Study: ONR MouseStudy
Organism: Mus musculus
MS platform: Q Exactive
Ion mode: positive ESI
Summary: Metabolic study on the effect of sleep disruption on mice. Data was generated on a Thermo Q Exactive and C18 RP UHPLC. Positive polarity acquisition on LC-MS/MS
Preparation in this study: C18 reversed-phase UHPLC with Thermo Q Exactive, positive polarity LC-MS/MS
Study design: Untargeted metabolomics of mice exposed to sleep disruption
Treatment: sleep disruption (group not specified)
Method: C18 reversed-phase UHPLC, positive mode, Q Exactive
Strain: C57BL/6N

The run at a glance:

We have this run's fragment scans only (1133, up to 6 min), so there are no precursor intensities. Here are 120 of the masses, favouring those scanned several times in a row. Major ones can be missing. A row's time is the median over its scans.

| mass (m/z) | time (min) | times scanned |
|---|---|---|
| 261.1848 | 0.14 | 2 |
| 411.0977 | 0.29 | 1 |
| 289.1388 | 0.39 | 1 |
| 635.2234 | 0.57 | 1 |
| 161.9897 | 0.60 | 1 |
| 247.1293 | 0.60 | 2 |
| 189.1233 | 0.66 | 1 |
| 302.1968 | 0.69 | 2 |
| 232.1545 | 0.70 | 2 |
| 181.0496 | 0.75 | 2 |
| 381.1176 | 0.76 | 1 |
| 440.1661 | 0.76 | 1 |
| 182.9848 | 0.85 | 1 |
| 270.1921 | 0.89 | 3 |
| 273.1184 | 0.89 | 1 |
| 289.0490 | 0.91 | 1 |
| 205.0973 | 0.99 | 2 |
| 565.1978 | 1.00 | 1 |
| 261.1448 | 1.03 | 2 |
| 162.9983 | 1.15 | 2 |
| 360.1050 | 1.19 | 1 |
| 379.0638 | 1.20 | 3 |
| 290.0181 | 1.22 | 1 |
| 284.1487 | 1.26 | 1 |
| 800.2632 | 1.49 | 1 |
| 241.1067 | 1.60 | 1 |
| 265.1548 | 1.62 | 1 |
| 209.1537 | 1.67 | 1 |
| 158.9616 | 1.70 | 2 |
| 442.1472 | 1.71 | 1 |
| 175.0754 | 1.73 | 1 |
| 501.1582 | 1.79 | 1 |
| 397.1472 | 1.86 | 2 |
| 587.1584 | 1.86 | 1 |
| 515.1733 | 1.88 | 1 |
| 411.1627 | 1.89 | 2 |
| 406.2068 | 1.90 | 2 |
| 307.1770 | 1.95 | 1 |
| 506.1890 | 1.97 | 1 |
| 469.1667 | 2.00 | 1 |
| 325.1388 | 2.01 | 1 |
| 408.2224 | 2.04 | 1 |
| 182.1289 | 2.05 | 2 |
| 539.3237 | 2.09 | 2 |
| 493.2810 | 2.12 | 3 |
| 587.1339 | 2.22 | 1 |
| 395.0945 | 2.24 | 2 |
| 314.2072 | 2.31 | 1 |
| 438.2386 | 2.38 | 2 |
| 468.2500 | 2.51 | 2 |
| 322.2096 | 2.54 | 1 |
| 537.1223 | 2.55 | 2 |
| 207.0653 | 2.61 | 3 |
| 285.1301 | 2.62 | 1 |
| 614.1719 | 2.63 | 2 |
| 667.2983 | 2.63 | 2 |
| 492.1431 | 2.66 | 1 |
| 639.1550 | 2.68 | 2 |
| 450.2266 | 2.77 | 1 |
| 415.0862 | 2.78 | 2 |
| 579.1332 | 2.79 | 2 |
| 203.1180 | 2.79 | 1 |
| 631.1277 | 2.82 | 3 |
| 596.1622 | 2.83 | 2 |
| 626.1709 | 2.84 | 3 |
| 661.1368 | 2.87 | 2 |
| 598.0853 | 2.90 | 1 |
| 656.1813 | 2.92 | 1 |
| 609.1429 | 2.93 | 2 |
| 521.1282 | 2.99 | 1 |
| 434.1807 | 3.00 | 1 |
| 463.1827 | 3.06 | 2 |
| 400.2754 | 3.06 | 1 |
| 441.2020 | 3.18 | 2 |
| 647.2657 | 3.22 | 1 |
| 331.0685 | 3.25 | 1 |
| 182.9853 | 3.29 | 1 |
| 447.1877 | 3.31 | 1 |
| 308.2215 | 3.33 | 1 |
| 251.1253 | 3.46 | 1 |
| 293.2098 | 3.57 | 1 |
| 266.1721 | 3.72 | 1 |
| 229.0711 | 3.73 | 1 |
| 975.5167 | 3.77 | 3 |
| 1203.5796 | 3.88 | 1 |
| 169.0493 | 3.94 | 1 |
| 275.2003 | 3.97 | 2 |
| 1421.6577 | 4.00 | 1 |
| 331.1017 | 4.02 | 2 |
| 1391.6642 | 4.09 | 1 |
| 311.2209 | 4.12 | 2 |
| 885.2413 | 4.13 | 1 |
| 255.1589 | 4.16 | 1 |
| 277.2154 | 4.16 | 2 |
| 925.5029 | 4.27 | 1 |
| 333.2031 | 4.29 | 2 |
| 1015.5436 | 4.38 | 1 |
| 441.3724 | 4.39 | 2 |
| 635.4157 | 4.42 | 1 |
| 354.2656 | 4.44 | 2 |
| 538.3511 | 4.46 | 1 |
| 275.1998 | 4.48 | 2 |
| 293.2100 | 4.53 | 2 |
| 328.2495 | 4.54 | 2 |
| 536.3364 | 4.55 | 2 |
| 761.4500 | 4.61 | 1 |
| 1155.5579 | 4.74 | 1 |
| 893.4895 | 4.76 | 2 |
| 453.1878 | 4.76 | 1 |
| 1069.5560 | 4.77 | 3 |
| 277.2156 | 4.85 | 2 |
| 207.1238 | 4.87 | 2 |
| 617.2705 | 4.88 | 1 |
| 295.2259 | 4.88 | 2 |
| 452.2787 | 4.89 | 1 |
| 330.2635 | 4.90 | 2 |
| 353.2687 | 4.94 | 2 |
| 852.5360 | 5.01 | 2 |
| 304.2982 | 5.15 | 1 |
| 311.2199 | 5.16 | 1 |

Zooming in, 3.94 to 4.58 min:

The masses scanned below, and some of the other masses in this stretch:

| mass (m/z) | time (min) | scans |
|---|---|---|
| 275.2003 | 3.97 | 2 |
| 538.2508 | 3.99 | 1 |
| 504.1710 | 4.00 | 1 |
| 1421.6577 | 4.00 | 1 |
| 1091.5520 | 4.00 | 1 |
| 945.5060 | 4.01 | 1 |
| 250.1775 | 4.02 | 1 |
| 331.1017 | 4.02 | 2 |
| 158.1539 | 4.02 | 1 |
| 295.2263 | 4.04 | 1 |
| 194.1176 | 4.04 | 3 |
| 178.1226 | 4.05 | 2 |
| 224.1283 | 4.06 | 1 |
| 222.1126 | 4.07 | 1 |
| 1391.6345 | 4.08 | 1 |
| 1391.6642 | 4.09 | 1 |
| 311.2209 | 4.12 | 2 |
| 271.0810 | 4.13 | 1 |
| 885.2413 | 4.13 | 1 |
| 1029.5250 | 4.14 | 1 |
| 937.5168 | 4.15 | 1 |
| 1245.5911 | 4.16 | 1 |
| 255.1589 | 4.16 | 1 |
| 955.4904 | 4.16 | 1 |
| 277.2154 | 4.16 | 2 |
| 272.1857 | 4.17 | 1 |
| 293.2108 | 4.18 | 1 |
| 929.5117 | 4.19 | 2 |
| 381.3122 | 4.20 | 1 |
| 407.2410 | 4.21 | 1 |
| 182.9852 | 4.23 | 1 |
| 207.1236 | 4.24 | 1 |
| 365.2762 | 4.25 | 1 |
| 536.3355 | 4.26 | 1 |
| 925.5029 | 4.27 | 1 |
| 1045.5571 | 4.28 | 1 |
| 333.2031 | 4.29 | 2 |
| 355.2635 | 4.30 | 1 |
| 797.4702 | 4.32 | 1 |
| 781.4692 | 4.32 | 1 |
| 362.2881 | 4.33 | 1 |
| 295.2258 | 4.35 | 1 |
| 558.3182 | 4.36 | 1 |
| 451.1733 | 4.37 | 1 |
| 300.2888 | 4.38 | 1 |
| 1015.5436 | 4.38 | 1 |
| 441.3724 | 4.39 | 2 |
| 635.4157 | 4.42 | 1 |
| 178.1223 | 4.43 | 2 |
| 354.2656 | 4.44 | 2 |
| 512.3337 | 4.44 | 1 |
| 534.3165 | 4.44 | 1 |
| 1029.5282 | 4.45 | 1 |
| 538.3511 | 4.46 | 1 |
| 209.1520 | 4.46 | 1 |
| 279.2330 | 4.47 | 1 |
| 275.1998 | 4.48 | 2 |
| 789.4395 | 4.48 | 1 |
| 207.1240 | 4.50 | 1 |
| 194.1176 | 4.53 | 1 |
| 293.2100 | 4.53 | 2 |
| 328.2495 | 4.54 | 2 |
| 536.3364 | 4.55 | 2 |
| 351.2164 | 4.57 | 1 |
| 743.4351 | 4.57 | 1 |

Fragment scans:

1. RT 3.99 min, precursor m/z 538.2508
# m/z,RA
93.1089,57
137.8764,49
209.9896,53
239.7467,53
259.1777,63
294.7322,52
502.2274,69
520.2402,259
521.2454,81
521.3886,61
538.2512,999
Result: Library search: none. Formula: undetermined. Neutral losses: H2O to 520.2402.

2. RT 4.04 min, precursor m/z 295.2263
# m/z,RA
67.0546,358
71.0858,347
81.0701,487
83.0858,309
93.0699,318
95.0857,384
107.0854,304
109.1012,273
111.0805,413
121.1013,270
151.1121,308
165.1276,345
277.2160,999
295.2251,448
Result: Composition C18H31O3+; not identified further. Confidence 1.00.
Peaks: 67.0546: C5H7+ | 71.0858: C5H11+ | 81.0701: C6H9+ | 83.0858: C6H11+ | 93.0699: C7H9+ | 95.0857: C7H11+ | 107.0854: C8H11+ | 109.1012: C8H13+ | 111.0805: C7H11O+ | 121.1013: C9H13+ | 151.1121: C10H15O+ | 165.1276: C11H17O+ | 277.2160: C18H29O2+ loss of H2O | 295.2251: C18H31O3+ precursor

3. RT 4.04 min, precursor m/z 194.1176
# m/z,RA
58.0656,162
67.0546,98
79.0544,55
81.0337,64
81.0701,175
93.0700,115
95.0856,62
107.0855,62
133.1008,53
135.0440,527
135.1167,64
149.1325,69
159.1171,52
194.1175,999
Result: Composition C11H16NO2+; not identified further. Confidence 1.00.
Peaks: 58.0656: C3H8N+ | 67.0546: C5H7+ | 79.0544: C6H7+ | 81.0337: C5H5O+ | 81.0701: C6H9+ | 93.0700: C7H9+ | 95.0856: C7H11+ loss of C4H5NO2 | 107.0855: C8H11+ loss of C3H5NO2 | 133.1008: C10H13+ loss of CH3NO2 | 135.0440: C8H7O2+ loss of C3H9N | 135.1167: C10H15+ loss of CHNO2 | 194.1175: C11H16NO2+ precursor

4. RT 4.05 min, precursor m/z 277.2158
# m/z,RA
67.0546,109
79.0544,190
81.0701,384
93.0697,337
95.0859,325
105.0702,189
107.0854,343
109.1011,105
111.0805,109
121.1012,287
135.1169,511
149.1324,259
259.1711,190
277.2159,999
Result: Composition C18H29O2+; not identified further. Confidence 1.00.
Peaks: 67.0546: C5H7+ | 79.0544: C6H7+ | 81.0701: C6H9+ | 93.0697: C7H9+ | 95.0859: C7H11+ | 105.0702: C8H9+ | 107.0854: C8H11+ | 109.1011: C8H13+ | 111.0805: C7H11O+ | 121.1012: C9H13+ | 135.1169: C10H15+ | 149.1324: C11H17+ | 277.2159: C18H29O2+ precursor

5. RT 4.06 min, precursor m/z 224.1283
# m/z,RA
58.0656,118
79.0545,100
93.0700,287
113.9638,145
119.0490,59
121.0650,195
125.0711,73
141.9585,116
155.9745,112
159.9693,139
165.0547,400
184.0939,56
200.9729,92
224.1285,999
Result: Composition C12H18NO3+; not identified further. Confidence 1.00.
Peaks: 58.0656: C3H8N+ | 79.0545: C6H7+ | 93.0700: C7H9+ | 119.0490: C8H7O+ | 121.0650: C8H9O+ | 165.0547: C9H9O3+ loss of C3H9N | 224.1285: C12H18NO3+ precursor

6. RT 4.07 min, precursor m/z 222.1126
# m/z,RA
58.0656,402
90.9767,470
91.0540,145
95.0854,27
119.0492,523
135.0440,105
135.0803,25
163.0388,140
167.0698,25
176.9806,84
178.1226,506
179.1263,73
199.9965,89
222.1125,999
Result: Composition C12H16NO3+; not identified further. Confidence 1.00.
Chance of each structure for C12H16NO3 [M]+: 0.09 C[N+](C)(C)CC(=O)c1ccc(C(=O)O)cc1 (in silico) | 0.07 C[N+](C)(C)C(C(=O)O)C(=O)c1ccccc1 (in silico) | 0.84 none of these
Peaks: 58.0656: C3H8N+ | 91.0540: C7H7+ | 95.0854: C7H11+ | 119.0492: C8H7O+ | 135.0440: C8H7O2+ loss of C4H9NO | 135.0803: C9H11O+ loss of C3H5NO2 | 163.0388: C9H7O3+ loss of C3H9N | 167.0698: C9H11O3+ loss of C3H5N | 178.1226: C11H16NO+ loss of CO2 | 222.1125: C12H16NO3+ precursor

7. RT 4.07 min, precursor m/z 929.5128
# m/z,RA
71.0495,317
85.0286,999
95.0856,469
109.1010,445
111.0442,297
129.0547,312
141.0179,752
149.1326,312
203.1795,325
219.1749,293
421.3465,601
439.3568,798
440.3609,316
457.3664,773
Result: Composition C47H77O18+; not identified further. Confidence 1.00. Likely class: Prenol lipids.
Peaks: 71.0495: C4H7O+ | 85.0286: C4H5O2+ | 95.0856: C7H11+ | 109.1010: C8H13+ | 111.0442: C6H7O2+ | 129.0547: C6H9O3+ | 141.0179: C6H5O4+ | 149.1326: C11H17+ | 203.1795: C15H23+ | 219.1749: C15H23O+ | 421.3465: C30H45O+ | 439.3568: C30H47O2+ | 457.3664: C30H49O3+

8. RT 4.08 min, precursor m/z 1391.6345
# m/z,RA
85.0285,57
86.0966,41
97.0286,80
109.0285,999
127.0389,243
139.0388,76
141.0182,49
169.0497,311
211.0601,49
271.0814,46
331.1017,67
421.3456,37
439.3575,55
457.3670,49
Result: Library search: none. Formula: undetermined. Small ions: 97.0286 C5H5O2+, 85.0285 C4H5O2+.

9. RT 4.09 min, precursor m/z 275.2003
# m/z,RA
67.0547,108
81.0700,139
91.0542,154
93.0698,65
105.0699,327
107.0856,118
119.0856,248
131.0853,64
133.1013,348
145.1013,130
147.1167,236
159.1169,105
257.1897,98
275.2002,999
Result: Composition C18H27O2+; not identified further. Confidence 1.00. Likely class: Fatty Acyls.
Peaks: 67.0547: C5H7+ | 81.0700: C6H9+ | 91.0542: C7H7+ | 93.0698: C7H9+ | 105.0699: C8H9+ | 107.0856: C8H11+ | 119.0856: C9H11+ | 131.0853: C10H11+ | 133.1013: C10H13+ | 145.1013: C11H13+ | 147.1167: C11H15+ | 159.1169: C12H15+ | 257.1897: C18H25O+ loss of H2O | 275.2002: C18H27O2+ precursor

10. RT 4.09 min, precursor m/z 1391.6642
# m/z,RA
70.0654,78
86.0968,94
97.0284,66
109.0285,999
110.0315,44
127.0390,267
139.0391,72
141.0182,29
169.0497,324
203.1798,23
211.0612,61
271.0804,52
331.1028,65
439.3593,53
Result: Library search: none. Formula: undetermined. Small ions: 86.0968 C5H12N+, 70.0654 C4H8N+.

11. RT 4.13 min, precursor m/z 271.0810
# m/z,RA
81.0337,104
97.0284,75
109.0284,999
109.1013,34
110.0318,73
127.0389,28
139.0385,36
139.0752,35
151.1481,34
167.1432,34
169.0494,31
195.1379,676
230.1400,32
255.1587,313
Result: Composition C12H15O7+; not identified further. This scan alone may not settle the call. Confidence 0.96.
Peaks: 81.0337: C5H5O+ | 97.0284: C5H5O2+ | 109.0284: C6H5O2+

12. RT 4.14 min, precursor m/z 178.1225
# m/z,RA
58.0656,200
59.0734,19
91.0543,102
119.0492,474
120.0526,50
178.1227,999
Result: Composition C11H16NO+; not identified further. Confidence 1.00. Likely class: Benzene and substituted derivatives.
Chance of each structure for C11H16NO [M]+: 0.34 (3-formylphenyl)methyl-trimethylazanium, C[N+](C)(C)Cc1cccc(C=O)c1 | 0.27 (2-formylphenyl)methyl-trimethylazanium, C[N+](C)(C)Cc1ccccc1C=O | 0.16 trimethyl(phenacyl)azanium, C[N+](C)(C)CC(=O)c1ccccc1 | 0.04 (4-formylphenyl)methyl-trimethylazanium, C[N+](C)(C)Cc1ccc(C=O)cc1 | 0.19 none of these
Peaks: 58.0656: C3H8N+ | 91.0543: C7H7+ loss of C4H9NO | 119.0492: C8H7O+ loss of C3H9N | 178.1227: C11H16NO+ precursor

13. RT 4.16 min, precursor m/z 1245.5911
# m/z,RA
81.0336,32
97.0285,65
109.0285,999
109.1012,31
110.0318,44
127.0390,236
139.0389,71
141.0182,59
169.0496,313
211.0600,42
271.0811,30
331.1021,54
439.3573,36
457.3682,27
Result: [M+H]+ of C60H92O27; a weak lead is Soyasaponin Ah, CC(=O)OCC1OC(OC2C(O)COC(OC3C(O)C(C)(C)CC4C5=CCC6C7(C)CCC(OC8OC(C(=O)O)C(O)C(O)C8OC8OCC(O)C(O)C8O)C(C)(CO)C7CCC6(C)C5(C)CCC43C)C2O)C(OC(C)=O)C(OC(C)=O)C1OC(C)=O or something close to it. Confidence 0.51.
Peaks: 97.0285: C5H5O2+ | 109.0285: C6H5O2+ | 127.0390: C6H7O3+ | 139.0389: C7H7O3+ | 141.0182: C6H5O4+ | 169.0496: C8H9O4+ | 211.0600: C10H11O5+ | 331.1021: C14H19O9+

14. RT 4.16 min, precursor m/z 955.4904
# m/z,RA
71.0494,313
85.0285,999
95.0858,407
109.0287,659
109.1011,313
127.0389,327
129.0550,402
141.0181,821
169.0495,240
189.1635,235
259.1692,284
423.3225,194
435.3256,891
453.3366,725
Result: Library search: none. Formula: undetermined. Small ions: 129.0550 C6H9O3+, 109.1011 C8H13+, 109.0287 C6H5O2+, 95.0858 C7H11+, 85.0285 C4H5O2+, 71.0494 C4H7O+.

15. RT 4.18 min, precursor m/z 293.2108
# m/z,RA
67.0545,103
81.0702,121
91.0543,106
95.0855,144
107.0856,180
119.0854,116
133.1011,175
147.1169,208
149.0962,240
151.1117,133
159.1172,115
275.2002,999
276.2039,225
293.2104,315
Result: Composition C18H29O3+; not identified further. Confidence 1.00.
Peaks: 67.0545: C5H7+ | 81.0702: C6H9+ | 91.0543: C7H7+ | 95.0855: C7H11+ | 107.0856: C8H11+ | 119.0854: C9H11+ | 133.1011: C10H13+ | 147.1169: C11H15+ | 149.0962: C10H13O+ | 151.1117: C10H15O+ | 159.1172: C12H15+ | 275.2002: C18H27O2+ loss of H2O | 293.2104: C18H29O3+ precursor

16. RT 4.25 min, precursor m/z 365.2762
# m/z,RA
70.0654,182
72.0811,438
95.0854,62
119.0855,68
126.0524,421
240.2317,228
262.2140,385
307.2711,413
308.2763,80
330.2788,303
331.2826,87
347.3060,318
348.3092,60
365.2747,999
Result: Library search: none. Formula: undetermined. Small ions: 119.0855 C9H11+, 95.0854 C7H11+, 72.0811 C4H10N+, 70.0654 C4H8N+.

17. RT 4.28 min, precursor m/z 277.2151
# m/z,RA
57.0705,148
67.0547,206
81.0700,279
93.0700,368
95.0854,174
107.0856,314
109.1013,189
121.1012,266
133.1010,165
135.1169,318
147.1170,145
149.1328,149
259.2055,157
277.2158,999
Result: Composition C18H29O2+; not identified further. Confidence 1.00. Likely class: Fatty Acyls.
Peaks: 57.0705: C4H9+ | 67.0547: C5H7+ | 81.0700: C6H9+ | 93.0700: C7H9+ | 95.0854: C7H11+ | 107.0856: C8H11+ | 109.1013: C8H13+ | 121.1012: C9H13+ | 133.1010: C10H13+ | 135.1169: C10H15+ | 147.1170: C11H15+ | 149.1328: C11H17+ | 259.2055: C18H27O+ loss of H2O | 277.2158: C18H29O2+ precursor

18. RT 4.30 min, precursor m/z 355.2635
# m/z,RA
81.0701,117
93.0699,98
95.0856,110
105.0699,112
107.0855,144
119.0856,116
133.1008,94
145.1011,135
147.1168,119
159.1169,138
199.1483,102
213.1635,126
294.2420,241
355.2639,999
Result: C24H35O2+; most likely C24H38O4 as [M+H-2H2O]+. No structure assigned. Confidence 0.84. Likely class: Steroids and steroid derivatives.
Chance of each structure for C24H38O4 [M+H-2H2O]+: 0.18 Apocholic acid, CC(CCC(=O)O)C1CCC2=C3CCC4CC(O)CCC4(C)C3CC(O)C21C | 0.10 CC(CCC(=O)O)C1CCC2C3C(O)CC4CCC=CC4(C)C3CC(O)C12C | 0.07 3alpha,7beta-Dihydroxy-5beta-chol-22-en-24-oic Acid, CC(C=CC(=O)O)C1CCC2C3C(O)CC4CC(O)CCC4(C)C3CCC12C | 0.65 none of these
Peaks: 81.0701: C6H9+ | 93.0699: C7H9+ | 95.0856: C7H11+ | 105.0699: C8H9+ | 107.0855: C8H11+ | 119.0856: C9H11+ | 133.1008: C10H13+ | 145.1011: C11H13+ | 147.1168: C11H15+ | 159.1169: C12H15+ | 199.1483: C15H19+ | 213.1635: C16H21+ | 355.2639: C24H35O2+ precursor

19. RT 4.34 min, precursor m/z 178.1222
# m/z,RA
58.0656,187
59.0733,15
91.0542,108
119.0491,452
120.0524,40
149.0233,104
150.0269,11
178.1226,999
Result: Composition C11H16NO+; not identified further. Confidence 1.00. Likely class: Benzene and substituted derivatives.
Chance of each structure for C11H16NO [M]+: 0.34 (3-formylphenyl)methyl-trimethylazanium, C[N+](C)(C)Cc1cccc(C=O)c1 | 0.27 (2-formylphenyl)methyl-trimethylazanium, C[N+](C)(C)Cc1ccccc1C=O | 0.16 trimethyl(phenacyl)azanium, C[N+](C)(C)CC(=O)c1ccccc1 | 0.04 (4-formylphenyl)methyl-trimethylazanium, C[N+](C)(C)Cc1ccc(C=O)cc1 | 0.19 none of these
Peaks: 58.0656: C3H8N+ | 91.0542: C7H7+ loss of C4H9NO | 119.0491: C8H7O+ loss of C3H9N | 178.1226: C11H16NO+ precursor

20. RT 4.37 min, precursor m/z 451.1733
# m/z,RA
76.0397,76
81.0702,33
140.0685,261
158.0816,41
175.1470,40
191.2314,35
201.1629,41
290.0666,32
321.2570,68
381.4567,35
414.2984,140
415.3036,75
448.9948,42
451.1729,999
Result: Ion formula probably C24H28NaO7+. Another ion of the same compound would help confirm this.

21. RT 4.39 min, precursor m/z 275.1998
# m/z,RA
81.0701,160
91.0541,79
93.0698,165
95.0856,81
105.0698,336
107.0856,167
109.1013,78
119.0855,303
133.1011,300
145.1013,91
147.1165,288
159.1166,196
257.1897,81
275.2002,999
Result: Composition C18H27O2+; not identified further. Confidence 1.00. Likely class: Fatty Acyls.
Peaks: 81.0701: C6H9+ | 91.0541: C7H7+ | 93.0698: C7H9+ | 95.0856: C7H11+ | 105.0698: C8H9+ | 107.0856: C8H11+ | 109.1013: C8H13+ | 119.0855: C9H11+ | 133.1011: C10H13+ | 145.1013: C11H13+ | 147.1165: C11H15+ | 159.1166: C12H15+ | 257.1897: C18H25O+ loss of H2O | 275.2002: C18H27O2+ precursor

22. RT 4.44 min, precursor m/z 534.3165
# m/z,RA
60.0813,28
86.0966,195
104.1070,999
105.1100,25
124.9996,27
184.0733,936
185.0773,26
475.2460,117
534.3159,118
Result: Likely the lipid PC 18:2 (C26H48NO8P, [M+H]+). Confidence 0.88.
Peaks: 86.0966: C5H12N+ | 104.1070: C5H14NO+ | 184.0733: C5H15NO4P+ | 475.2460: C23H40O8P+ loss of C3H9N | 534.3159: C26H49NO8P+ precursor

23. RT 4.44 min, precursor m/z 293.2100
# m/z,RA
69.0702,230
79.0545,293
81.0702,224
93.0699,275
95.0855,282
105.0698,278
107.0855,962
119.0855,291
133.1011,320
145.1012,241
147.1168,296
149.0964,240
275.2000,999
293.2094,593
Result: Composition C18H29O3+; not identified further. Confidence 1.00. Likely class: Fatty Acyls.
Peaks: 69.0702: C5H9+ | 79.0545: C6H7+ | 81.0702: C6H9+ | 93.0699: C7H9+ | 95.0855: C7H11+ | 105.0698: C8H9+ | 107.0855: C8H11+ | 119.0855: C9H11+ | 133.1011: C10H13+ | 145.1012: C11H13+ | 147.1168: C11H15+ | 149.0964: C10H13O+ | 275.2000: C18H27O2+ loss of H2O | 293.2094: C18H29O3+ precursor

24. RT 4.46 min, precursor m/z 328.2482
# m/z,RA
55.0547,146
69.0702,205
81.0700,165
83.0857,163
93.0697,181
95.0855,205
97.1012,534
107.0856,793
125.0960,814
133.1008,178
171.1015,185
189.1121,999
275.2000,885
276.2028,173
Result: C18H34NO4+; most likely C18H30O4 as [M+NH4]+. No structure assigned. Confidence 0.96.
Peaks: 55.0547: C4H7+ | 69.0702: C5H9+ | 81.0700: C6H9+ | 83.0857: C6H11+ | 93.0697: C7H9+ | 95.0855: C7H11+ | 97.1012: C7H13+ | 107.0856: C8H11+ | 125.0960: C8H13O+ | 133.1008: C10H13+ | 171.1015: C9H15O3+ | 189.1121: C9H17O4+ | 275.2000: C18H27O2+ loss of 2 H2O + NH3

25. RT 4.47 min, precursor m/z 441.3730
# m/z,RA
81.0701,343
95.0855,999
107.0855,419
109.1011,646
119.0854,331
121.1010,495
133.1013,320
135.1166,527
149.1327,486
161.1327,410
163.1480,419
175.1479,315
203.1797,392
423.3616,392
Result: Composition C30H49O2+; not identified further. Confidence 1.00. Likely class: Prenol lipids.
Peaks: 81.0701: C6H9+ | 95.0855: C7H11+ | 107.0855: C8H11+ | 109.1011: C8H13+ | 119.0854: C9H11+ | 121.1010: C9H13+ | 133.1013: C10H13+ | 135.1166: C10H15+ | 149.1327: C11H17+ | 161.1327: C12H17+ | 163.1480: C12H19+ | 175.1479: C13H19+ | 203.1797: C15H23+ | 423.3616: C30H47O+ loss of H2O

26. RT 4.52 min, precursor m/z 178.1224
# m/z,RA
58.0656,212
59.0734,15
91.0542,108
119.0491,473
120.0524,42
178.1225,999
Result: Composition C11H16NO+; not identified further. Confidence 1.00.
Chance of each structure for C11H16NO [M]+: 0.34 (3-formylphenyl)methyl-trimethylazanium, C[N+](C)(C)Cc1cccc(C=O)c1 | 0.27 (2-formylphenyl)methyl-trimethylazanium, C[N+](C)(C)Cc1ccccc1C=O | 0.16 trimethyl(phenacyl)azanium, C[N+](C)(C)CC(=O)c1ccccc1 | 0.04 (4-formylphenyl)methyl-trimethylazanium, C[N+](C)(C)Cc1ccc(C=O)cc1 | 0.19 none of these
Peaks: 58.0656: C3H8N+ | 91.0542: C7H7+ loss of C4H9NO | 119.0491: C8H7O+ loss of C3H9N | 178.1225: C11H16NO+ precursor

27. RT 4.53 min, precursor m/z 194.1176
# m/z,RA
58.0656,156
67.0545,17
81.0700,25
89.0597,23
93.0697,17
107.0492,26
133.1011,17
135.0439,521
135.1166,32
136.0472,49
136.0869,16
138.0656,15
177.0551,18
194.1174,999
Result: Composition C11H16NO2+; not identified further. Confidence 1.00.
Chance of each structure for C11H16NO2 [M]+: 0.15 (4-carboxyphenyl)methyl-trimethylazanium, C[N+](C)(C)Cc1ccc(C(=O)O)cc1 | 0.85 none of these
Peaks: 58.0656: C3H8N+ | 81.0700: C6H9+ | 107.0492: C7H7O+ loss of C4H9NO | 135.0439: C8H7O2+ loss of C3H9N | 135.1166: C10H15+ loss of CHNO2 | 194.1174: C11H16NO2+ precursor

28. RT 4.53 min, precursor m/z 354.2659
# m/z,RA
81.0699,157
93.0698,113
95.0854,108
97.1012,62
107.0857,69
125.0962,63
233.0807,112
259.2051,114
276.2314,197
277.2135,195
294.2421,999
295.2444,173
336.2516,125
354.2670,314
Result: Composition C20H36NO4+; not identified further. Confidence 1.00.
Peaks: 81.0699: C6H9+ | 93.0698: C7H9+ | 95.0854: C7H11+ | 97.1012: C7H13+ | 107.0857: C8H11+ | 125.0962: C8H13O+ | 259.2051: C18H27O+ | 276.2314: C18H30NO+ loss of C2H6O3 | 294.2421: C18H32NO2+ loss of C2H4O2 | 336.2516: C20H34NO3+ loss of H2O | 354.2670: C20H36NO4+ precursor

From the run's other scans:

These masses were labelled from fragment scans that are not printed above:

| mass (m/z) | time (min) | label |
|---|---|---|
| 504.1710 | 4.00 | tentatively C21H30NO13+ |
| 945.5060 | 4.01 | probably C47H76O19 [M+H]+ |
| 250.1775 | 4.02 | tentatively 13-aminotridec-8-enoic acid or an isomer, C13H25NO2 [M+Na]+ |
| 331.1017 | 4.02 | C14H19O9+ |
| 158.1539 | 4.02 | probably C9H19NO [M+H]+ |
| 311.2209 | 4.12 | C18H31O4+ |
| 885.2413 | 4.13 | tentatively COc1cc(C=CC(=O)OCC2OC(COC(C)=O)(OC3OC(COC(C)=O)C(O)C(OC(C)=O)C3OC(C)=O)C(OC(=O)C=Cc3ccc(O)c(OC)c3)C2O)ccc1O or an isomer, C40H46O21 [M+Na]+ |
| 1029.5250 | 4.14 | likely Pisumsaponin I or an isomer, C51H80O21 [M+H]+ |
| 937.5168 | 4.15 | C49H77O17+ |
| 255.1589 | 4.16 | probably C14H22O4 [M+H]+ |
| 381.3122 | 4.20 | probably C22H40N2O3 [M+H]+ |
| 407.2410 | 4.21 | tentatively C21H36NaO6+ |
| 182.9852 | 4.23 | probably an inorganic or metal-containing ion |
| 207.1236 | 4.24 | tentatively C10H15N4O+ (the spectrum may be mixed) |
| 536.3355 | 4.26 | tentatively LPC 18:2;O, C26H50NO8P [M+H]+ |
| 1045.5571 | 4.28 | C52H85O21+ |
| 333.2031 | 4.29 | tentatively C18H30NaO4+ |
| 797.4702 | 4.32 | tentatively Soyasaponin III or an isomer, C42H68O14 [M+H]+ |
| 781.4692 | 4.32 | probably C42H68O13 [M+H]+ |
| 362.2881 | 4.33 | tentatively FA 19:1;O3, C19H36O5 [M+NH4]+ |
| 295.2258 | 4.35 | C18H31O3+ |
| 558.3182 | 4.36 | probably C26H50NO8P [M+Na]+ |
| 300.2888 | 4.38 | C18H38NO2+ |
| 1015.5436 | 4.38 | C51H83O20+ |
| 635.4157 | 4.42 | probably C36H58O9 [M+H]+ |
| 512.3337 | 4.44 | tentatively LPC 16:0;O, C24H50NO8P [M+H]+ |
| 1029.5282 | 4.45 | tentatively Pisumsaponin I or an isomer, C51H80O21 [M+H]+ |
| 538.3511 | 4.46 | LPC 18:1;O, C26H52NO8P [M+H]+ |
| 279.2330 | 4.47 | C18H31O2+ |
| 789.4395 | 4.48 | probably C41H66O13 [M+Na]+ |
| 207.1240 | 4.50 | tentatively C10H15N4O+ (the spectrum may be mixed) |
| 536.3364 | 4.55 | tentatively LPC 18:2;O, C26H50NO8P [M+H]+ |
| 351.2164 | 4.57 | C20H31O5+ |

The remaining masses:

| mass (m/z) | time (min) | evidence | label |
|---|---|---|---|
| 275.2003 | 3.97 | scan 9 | C18H27O2+ |
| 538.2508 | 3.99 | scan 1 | unlabelled |
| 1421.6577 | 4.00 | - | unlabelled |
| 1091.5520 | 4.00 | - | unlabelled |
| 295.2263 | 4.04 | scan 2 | C18H31O3+ |
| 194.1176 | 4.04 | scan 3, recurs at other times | C11H16NO2+ (perhaps background, or a peak's tail) |
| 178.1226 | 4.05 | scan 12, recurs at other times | C11H16NO+ (perhaps background, or a peak's tail) |
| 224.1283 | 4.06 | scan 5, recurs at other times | C12H18NO3+ (perhaps background, or a peak's tail) |
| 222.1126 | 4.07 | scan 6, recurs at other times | C12H16NO3+ (perhaps background, or a peak's tail) |
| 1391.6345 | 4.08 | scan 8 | unlabelled |
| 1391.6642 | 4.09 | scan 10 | unlabelled |
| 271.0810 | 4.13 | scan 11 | probably C12H15O7+ |
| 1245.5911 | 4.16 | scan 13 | tentatively Soyasaponin Ah or an isomer, C60H92O27 [M+H]+ |
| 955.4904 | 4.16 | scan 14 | unlabelled |
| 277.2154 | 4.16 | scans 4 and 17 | C18H29O2+ |
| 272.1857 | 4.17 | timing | probably [M+NH4]+ of the molecule that gives 255.1589 (C14H22O4) |
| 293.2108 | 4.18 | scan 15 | C18H29O3+ |
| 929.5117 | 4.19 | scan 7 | C47H77O18+ |
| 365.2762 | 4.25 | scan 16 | unlabelled |
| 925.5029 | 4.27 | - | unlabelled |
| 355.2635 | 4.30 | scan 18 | probably C24H38O4 [M+H-2H2O]+ |
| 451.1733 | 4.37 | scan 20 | tentatively C24H28NaO7+ |
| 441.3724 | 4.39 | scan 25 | C30H49O2+ |
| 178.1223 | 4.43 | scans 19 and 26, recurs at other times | C11H16NO+ (perhaps background, or a peak's tail) |
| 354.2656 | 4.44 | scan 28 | C20H36NO4+ |
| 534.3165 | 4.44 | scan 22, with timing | likely PC 18:2, C26H48NO8P [M+H]+, though it may just be [M+Na]+ of the molecule that gives 512.3337 (tentatively LPC 16:0;O) |
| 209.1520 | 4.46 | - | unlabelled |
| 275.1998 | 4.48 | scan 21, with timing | probably [M+H-2H2O]+ of the molecule that gives 328.2495 (C18H30O4) |
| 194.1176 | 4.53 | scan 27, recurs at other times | C11H16NO2+ (perhaps background, or a peak's tail) |
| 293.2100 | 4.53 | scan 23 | C18H29O3+ |
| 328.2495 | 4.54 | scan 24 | probably C18H30O4 [M+NH4]+ |
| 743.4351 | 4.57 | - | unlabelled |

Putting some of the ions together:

- At 4.16 min, 2 masses probably come from one molecule, C14H22O4: 255.1589 [M+H]+ and 272.1857 [M+NH4]+.
- At 4.54 min, 2 masses probably come from one molecule, C18H30O4: 328.2495 [M+NH4]+ and 275.1998 [M+H-2H2O]+.